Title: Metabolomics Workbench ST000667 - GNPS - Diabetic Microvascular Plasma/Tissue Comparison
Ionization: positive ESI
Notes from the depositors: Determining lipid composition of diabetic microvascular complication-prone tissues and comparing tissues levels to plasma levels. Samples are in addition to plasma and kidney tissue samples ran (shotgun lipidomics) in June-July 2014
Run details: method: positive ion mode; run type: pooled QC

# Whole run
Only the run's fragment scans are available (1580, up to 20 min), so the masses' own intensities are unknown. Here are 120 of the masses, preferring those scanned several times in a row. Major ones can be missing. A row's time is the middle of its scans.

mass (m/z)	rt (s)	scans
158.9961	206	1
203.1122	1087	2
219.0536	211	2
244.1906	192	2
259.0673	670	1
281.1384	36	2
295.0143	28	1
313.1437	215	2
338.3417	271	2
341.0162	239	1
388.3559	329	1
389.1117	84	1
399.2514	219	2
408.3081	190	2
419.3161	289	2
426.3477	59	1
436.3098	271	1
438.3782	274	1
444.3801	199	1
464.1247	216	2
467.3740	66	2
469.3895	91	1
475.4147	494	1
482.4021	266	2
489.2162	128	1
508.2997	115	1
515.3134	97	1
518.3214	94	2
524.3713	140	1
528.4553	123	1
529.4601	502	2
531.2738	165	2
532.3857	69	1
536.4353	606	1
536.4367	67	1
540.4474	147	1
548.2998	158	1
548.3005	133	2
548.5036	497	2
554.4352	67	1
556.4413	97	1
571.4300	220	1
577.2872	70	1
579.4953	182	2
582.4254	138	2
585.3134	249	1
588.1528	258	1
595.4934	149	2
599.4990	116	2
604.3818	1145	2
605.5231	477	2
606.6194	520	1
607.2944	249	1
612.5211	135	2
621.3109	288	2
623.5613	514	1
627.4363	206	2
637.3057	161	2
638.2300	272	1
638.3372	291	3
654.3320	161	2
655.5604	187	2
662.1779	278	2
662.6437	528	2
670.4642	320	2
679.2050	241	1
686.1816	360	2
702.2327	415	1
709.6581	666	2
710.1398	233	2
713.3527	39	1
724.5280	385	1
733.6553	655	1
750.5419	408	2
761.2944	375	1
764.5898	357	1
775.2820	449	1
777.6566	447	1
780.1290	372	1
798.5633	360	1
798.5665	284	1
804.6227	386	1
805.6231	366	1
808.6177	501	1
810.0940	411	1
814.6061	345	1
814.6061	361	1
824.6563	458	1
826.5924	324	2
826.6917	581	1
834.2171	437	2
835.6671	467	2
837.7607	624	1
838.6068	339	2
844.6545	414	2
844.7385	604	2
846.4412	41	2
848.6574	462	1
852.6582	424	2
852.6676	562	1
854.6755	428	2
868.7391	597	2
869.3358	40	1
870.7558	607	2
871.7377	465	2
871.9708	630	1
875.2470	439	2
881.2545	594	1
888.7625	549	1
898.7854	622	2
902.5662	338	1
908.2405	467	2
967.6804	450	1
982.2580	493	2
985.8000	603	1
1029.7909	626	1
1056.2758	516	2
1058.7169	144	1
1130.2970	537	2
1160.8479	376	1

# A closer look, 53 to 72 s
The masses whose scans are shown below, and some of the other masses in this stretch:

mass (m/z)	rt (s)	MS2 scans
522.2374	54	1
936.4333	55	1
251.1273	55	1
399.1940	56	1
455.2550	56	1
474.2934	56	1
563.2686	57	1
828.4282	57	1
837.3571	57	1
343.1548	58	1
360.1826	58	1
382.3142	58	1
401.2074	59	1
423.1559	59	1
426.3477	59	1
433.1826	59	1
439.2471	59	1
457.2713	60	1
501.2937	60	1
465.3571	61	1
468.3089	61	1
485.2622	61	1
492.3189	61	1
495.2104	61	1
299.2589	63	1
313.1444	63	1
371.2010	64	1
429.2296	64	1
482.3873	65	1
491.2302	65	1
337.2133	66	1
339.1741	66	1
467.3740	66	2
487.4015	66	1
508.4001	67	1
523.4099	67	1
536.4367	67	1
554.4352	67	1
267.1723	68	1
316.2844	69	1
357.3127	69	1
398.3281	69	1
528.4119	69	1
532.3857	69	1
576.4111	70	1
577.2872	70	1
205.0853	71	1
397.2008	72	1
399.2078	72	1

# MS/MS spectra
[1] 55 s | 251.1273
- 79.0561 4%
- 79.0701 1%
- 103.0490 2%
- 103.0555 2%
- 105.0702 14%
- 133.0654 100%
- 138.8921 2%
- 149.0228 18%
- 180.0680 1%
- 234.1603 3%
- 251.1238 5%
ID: C14H19O4+; most likely C14H18O4 as [M+H]+. No structure assigned. Estimated probability 0.81. Likely class: Benzene and substituted derivatives.
Peak assignments:
  105.0702 C8H9+ (C6H10O4 lost)
  133.0654 C9H9O+ (C5H10O3 lost)
  149.0228 C8H5O3+ (C6H14O lost)

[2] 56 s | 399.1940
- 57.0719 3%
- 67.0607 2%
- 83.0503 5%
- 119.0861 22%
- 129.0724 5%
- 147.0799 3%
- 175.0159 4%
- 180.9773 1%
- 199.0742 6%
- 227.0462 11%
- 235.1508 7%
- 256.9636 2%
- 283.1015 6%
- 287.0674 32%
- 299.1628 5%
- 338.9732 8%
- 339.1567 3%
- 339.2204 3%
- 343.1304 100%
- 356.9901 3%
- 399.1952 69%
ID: Neutral losses: C4H8 to 343.1304. Low-mass fragments fit 119.0861 C9H11+. No confident formula. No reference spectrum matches.

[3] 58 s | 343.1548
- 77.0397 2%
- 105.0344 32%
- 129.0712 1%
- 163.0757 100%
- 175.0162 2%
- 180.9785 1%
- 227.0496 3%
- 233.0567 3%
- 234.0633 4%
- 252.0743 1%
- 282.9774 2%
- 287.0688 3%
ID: Tentatively Di(propylene glycol) dibenzoate, CC(COCC(C)OC(=O)c1ccccc1)OC(=O)c1ccccc1 (C20H22O5, [M+H]+). Estimated probability 0.68. Likely class: Benzene and substituted derivatives.
Chance of each structure for C20H22O5 [M+H]+:
  Di(propylene glycol) dibenzoate, CC(COCC(C)OC(=O)c1ccccc1)OC(=O)c1ccccc1, p=0.68
  2-(2-benzoyloxypropoxy)propyl benzoate, CC(COC(=O)c1ccccc1)OCC(C)OC(=O)c1ccccc1, p=0.09
  3-(3-benzoyloxypropoxy)propyl benzoate, O=C(OCCCOCCCOC(=O)c1ccccc1)c1ccccc1, p=0.08
  2-(1-benzoyloxypropan-2-yloxy)propyl benzoate, CC(COC(=O)c1ccccc1)OC(C)COC(=O)c1ccccc1, p=0.08
  something else, p=0.07
Peak assignments:
  105.0344 C7H5O+
  163.0757 C10H11O2+ (C10H12O3 lost)

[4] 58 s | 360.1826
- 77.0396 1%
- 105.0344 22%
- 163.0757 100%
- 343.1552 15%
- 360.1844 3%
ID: Comes out with scan 3, and the two masses fit one molecule, C20H22O5, as [M+H]+ there and [M+NH4]+ here. Tentatively Di(propylene glycol) dibenzoate, CC(COCC(C)OC(=O)c1ccccc1)OC(=O)c1ccccc1 or a related isomer (C20H22O5, [M+NH4]+). Estimated probability 0.58.
Chance of each structure for C20H22O5 [M+NH4]+:
  Di(propylene glycol) dibenzoate, CC(COCC(C)OC(=O)c1ccccc1)OC(=O)c1ccccc1, p=0.40
  3-(3-benzoyloxypropoxy)propyl benzoate, O=C(OCCCOCCCOC(=O)c1ccccc1)c1ccccc1, p=0.08
  2-(2-benzoyloxypropoxy)propyl benzoate, CC(COC(=O)c1ccccc1)OCC(C)OC(=O)c1ccccc1, p=0.04
  2-(1-benzoyloxypropan-2-yloxy)propyl benzoate, CC(COC(=O)c1ccccc1)OC(C)COC(=O)c1ccccc1, p=0.03
  something else, p=0.45
Peak assignments:
  105.0344 C7H5O+
  163.0757 C10H11O2+ (C10H15NO3 lost)
  343.1552 C20H23O5+ (NH3 lost)
  360.1844 precursor

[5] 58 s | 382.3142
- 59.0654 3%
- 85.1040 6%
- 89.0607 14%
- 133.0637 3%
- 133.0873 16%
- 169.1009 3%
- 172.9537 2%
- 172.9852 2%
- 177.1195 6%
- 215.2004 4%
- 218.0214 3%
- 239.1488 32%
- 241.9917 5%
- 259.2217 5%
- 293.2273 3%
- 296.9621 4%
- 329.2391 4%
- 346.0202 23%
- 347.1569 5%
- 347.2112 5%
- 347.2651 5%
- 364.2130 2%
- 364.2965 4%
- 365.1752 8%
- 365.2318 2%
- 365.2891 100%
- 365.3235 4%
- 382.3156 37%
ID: Neutral losses: NH3 to 365.2891. Low-mass fragments fit 89.0607 C4H9O2+. No confident formula. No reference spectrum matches.

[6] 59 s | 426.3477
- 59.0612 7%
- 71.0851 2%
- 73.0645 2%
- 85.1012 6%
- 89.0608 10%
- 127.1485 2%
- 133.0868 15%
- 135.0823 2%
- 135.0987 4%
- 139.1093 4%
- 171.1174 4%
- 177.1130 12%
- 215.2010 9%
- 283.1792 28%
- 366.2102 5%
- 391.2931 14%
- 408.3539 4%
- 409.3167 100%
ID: Low-mass fragments fit 133.0868 C6H13O3+, 89.0608 C4H9O2+, 85.1012 C6H13+, 59.0612 C2H7N2+. No confident formula. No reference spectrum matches.

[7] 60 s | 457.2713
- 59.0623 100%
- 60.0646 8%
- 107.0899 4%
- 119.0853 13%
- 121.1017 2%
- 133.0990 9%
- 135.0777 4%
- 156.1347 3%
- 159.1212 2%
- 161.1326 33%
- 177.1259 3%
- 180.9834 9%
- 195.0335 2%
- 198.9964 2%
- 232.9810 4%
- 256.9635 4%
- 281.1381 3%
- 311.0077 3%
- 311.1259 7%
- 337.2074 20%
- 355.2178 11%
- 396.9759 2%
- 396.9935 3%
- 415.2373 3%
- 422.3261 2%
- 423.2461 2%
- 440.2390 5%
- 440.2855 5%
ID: Low-mass fragments fit 161.1326 C12H17+, 119.0853 C9H11+. No confident formula. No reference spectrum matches.

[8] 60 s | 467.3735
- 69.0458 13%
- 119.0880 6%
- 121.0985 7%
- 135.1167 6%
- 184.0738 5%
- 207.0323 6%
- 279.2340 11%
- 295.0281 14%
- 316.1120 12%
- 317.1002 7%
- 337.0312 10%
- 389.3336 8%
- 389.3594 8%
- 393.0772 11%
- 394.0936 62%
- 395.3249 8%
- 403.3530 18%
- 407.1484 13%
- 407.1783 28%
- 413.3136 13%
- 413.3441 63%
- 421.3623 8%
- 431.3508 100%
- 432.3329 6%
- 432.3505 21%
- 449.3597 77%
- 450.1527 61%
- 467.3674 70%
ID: Best ion formula, uncertain: C28H51O5+.

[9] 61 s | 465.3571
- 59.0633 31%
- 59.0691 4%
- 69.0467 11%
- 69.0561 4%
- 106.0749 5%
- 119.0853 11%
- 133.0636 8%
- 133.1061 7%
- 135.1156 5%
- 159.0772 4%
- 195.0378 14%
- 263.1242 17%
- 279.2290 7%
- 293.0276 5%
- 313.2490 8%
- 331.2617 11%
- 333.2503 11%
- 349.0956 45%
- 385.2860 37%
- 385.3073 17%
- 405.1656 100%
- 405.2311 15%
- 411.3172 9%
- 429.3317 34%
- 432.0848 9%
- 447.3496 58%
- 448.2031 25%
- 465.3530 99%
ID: Best ion formula, uncertain: C28H49O5+.

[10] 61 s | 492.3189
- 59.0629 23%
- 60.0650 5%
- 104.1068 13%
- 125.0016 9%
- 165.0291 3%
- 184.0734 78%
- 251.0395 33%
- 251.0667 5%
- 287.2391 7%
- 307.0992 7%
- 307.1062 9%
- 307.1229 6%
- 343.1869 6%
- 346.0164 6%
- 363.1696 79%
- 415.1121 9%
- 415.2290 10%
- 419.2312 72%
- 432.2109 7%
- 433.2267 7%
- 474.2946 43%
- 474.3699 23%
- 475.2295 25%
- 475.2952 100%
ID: Neutral losses: NH3 to 475.2952. Low-mass fragments fit 104.1068 C5H14NO+. No confident formula. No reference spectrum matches.

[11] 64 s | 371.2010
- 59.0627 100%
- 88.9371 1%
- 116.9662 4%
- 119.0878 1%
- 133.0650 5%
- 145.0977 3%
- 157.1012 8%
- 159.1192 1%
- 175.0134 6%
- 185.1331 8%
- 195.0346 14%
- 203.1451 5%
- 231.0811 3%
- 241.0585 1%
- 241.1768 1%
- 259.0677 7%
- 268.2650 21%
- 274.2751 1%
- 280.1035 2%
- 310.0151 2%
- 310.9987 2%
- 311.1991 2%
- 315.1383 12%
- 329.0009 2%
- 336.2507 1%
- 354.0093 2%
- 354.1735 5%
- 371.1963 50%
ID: Neutral losses: C4H8 to 315.1383. Low-mass fragments fit 157.1012 C12H13+. No confident formula. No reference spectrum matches.

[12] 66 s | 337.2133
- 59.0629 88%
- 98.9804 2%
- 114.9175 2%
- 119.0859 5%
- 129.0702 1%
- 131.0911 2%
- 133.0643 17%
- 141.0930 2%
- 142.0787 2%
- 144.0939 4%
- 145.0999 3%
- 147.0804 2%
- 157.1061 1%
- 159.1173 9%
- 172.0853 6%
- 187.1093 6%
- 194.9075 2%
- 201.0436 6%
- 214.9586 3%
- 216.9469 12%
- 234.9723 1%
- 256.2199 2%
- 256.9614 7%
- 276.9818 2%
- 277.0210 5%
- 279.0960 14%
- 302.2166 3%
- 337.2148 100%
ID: Best ion formula, uncertain: C18H34KO3+. This ion alone may not settle the call.

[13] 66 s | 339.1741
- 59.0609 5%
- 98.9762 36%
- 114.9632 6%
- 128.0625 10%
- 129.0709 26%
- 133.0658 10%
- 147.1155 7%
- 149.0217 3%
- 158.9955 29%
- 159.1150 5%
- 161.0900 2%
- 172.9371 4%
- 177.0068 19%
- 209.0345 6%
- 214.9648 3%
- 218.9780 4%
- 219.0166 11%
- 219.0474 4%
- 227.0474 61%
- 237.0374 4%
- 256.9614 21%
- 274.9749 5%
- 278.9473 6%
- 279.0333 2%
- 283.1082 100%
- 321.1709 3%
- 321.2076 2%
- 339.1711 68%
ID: Low-mass fragments fit 129.0709 C10H9+, 59.0609 C2H7N2+. No confident formula. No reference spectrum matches.

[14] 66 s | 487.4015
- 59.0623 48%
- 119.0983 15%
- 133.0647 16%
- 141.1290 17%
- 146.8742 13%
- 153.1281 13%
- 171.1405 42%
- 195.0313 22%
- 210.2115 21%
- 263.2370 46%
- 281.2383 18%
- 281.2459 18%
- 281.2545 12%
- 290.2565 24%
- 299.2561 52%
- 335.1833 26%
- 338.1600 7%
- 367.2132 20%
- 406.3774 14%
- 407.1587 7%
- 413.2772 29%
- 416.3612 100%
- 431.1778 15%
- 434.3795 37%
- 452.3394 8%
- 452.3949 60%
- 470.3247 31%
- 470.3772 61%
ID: Neutral losses: NH3 to 470.3772. Low-mass fragments fit 153.1281 C10H17O+. No confident formula. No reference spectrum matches.

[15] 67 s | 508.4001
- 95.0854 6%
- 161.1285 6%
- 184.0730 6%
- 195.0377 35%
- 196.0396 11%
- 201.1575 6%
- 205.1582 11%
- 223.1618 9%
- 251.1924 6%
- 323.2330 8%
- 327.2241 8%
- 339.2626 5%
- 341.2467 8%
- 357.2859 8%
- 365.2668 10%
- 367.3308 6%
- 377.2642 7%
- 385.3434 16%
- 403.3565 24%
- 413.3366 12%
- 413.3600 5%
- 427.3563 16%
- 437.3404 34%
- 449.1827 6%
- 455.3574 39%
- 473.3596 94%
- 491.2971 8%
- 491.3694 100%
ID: Best ion formula, uncertain: C30H54NO5+. The call may need more than this one scan.

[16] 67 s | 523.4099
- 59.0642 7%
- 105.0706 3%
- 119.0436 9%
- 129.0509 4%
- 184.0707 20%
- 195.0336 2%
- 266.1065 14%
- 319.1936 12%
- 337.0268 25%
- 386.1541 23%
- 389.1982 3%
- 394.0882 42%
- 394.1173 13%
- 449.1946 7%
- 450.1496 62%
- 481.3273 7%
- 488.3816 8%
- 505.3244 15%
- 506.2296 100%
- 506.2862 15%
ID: Best ion formula, uncertain: C30H55N2O5+. This ion alone may not settle the call.

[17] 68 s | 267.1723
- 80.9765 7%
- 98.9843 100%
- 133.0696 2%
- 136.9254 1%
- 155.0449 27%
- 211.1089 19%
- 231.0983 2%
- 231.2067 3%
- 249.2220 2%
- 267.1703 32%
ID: Tentatively Tributyl phosphate, CCCCOP(=O)(OCCCC)OCCCC (C12H27O4P, [M+H]+). Estimated probability 0.70. Likely class: Organic phosphoric acids and derivatives. A better scan would help confirm this.
Chance of each structure for C12H27O4P [M+H]+:
  Tributyl phosphate, CCCCOP(=O)(OCCCC)OCCCC, p=0.70
  Triisobutyl phosphate, CC(C)COP(=O)(OCC(C)C)OCC(C)C, p=0.05
  something else, p=0.25
Peak assignments:
  98.9843 H4O4P+ (C12H24 lost)
  211.1089 C8H20O4P+ (C4H8 lost)
  267.1703 precursor

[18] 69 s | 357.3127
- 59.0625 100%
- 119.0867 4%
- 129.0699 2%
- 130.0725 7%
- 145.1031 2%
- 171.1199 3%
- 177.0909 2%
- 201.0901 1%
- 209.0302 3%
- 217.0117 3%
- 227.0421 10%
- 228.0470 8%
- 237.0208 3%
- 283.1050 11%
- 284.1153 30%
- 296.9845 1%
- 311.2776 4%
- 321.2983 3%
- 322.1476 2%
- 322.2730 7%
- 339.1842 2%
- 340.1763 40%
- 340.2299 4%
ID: Best ion formula, uncertain: C20H41N2O3+. A better scan would help confirm this. Some main peaks are unassigned, so the spectrum may be mixed.

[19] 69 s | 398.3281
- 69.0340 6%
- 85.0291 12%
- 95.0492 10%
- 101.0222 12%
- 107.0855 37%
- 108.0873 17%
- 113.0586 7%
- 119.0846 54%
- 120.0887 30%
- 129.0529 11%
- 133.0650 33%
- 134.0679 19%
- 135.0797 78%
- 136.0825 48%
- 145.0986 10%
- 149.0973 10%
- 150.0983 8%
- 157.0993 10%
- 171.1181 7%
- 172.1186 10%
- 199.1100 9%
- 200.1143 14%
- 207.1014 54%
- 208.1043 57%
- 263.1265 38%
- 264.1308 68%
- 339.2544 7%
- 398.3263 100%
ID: Best ion formula, uncertain: C23H44NO4+.

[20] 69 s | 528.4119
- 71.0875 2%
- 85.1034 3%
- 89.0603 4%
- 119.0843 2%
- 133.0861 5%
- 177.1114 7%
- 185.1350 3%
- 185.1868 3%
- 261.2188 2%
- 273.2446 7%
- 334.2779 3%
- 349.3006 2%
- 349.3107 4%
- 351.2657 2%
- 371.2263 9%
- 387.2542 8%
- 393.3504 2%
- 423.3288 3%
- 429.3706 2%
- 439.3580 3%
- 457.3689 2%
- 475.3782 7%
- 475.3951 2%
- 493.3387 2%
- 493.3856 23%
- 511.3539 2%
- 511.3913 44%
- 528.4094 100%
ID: Ion formula C26H58NO9+; adduct and structure open. A better scan would help confirm this.

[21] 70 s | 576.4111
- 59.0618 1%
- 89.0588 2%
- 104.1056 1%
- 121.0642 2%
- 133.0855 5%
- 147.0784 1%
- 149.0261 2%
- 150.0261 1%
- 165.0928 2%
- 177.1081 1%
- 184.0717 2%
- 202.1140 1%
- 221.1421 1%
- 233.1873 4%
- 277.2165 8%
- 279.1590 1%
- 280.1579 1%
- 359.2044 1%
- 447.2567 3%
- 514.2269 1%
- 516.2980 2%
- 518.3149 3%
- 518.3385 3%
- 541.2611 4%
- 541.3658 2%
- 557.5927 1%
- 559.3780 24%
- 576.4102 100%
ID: Ion formula C30H58NO9+; adduct and structure open. A better scan would help confirm this.

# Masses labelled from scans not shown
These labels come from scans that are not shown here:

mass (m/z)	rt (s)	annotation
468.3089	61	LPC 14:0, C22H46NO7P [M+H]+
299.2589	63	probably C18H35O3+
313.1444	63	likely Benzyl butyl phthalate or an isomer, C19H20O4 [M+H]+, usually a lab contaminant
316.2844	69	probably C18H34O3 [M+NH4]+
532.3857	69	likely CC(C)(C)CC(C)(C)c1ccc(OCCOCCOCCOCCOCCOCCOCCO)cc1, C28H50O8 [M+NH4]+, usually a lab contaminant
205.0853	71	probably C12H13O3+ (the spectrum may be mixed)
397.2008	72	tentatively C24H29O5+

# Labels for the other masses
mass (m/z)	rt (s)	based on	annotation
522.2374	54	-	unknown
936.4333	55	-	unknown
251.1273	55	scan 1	probably C14H18O4 [M+H]+
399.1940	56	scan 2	unknown
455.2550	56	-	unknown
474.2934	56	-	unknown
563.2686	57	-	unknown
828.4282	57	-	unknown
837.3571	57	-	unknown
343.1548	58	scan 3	tentatively Di(propylene glycol) dibenzoate, C20H22O5 [M+H]+, usually a lab contaminant
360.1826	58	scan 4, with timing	probably [M+NH4]+ of the molecule that gives 343.1548 (tentatively Di(propylene glycol) dibenzoate), usually a lab contaminant
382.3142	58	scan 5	unknown
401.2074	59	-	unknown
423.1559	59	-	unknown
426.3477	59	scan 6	unknown
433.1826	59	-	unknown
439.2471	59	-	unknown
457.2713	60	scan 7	unknown
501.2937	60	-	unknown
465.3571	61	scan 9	tentatively C28H49O5+
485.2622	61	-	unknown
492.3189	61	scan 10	unknown
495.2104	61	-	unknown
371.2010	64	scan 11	unknown
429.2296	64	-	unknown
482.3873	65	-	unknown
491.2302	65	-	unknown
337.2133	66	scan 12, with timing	probably [M+K]+ of the molecule that gives 316.2844 (C18H34O3)
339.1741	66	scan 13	unknown
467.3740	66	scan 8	tentatively C28H51O5+
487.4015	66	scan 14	unknown
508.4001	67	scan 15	tentatively C30H54NO5+
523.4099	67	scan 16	tentatively C30H55N2O5+
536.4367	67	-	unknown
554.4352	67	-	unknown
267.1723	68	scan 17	tentatively Tributyl phosphate, C12H27O4P [M+H]+, usually a lab contaminant
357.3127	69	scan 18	tentatively C20H41N2O3+ (the spectrum may be mixed)
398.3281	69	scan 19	tentatively C23H44NO4+
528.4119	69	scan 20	probably C26H58NO9+
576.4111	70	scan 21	probably C30H58NO9+
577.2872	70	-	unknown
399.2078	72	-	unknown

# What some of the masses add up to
- At 58 s, 2 masses probably come from one molecule, tentatively Di(propylene glycol) dibenzoate (C20H22O5), usually a lab contaminant: 343.1548 [M+H]+ and 360.1826 [M+NH4]+.
- At 69 s, 2 masses probably come from one molecule, C18H34O3: 316.2844 [M+NH4]+ and 337.2133 [M+K]+.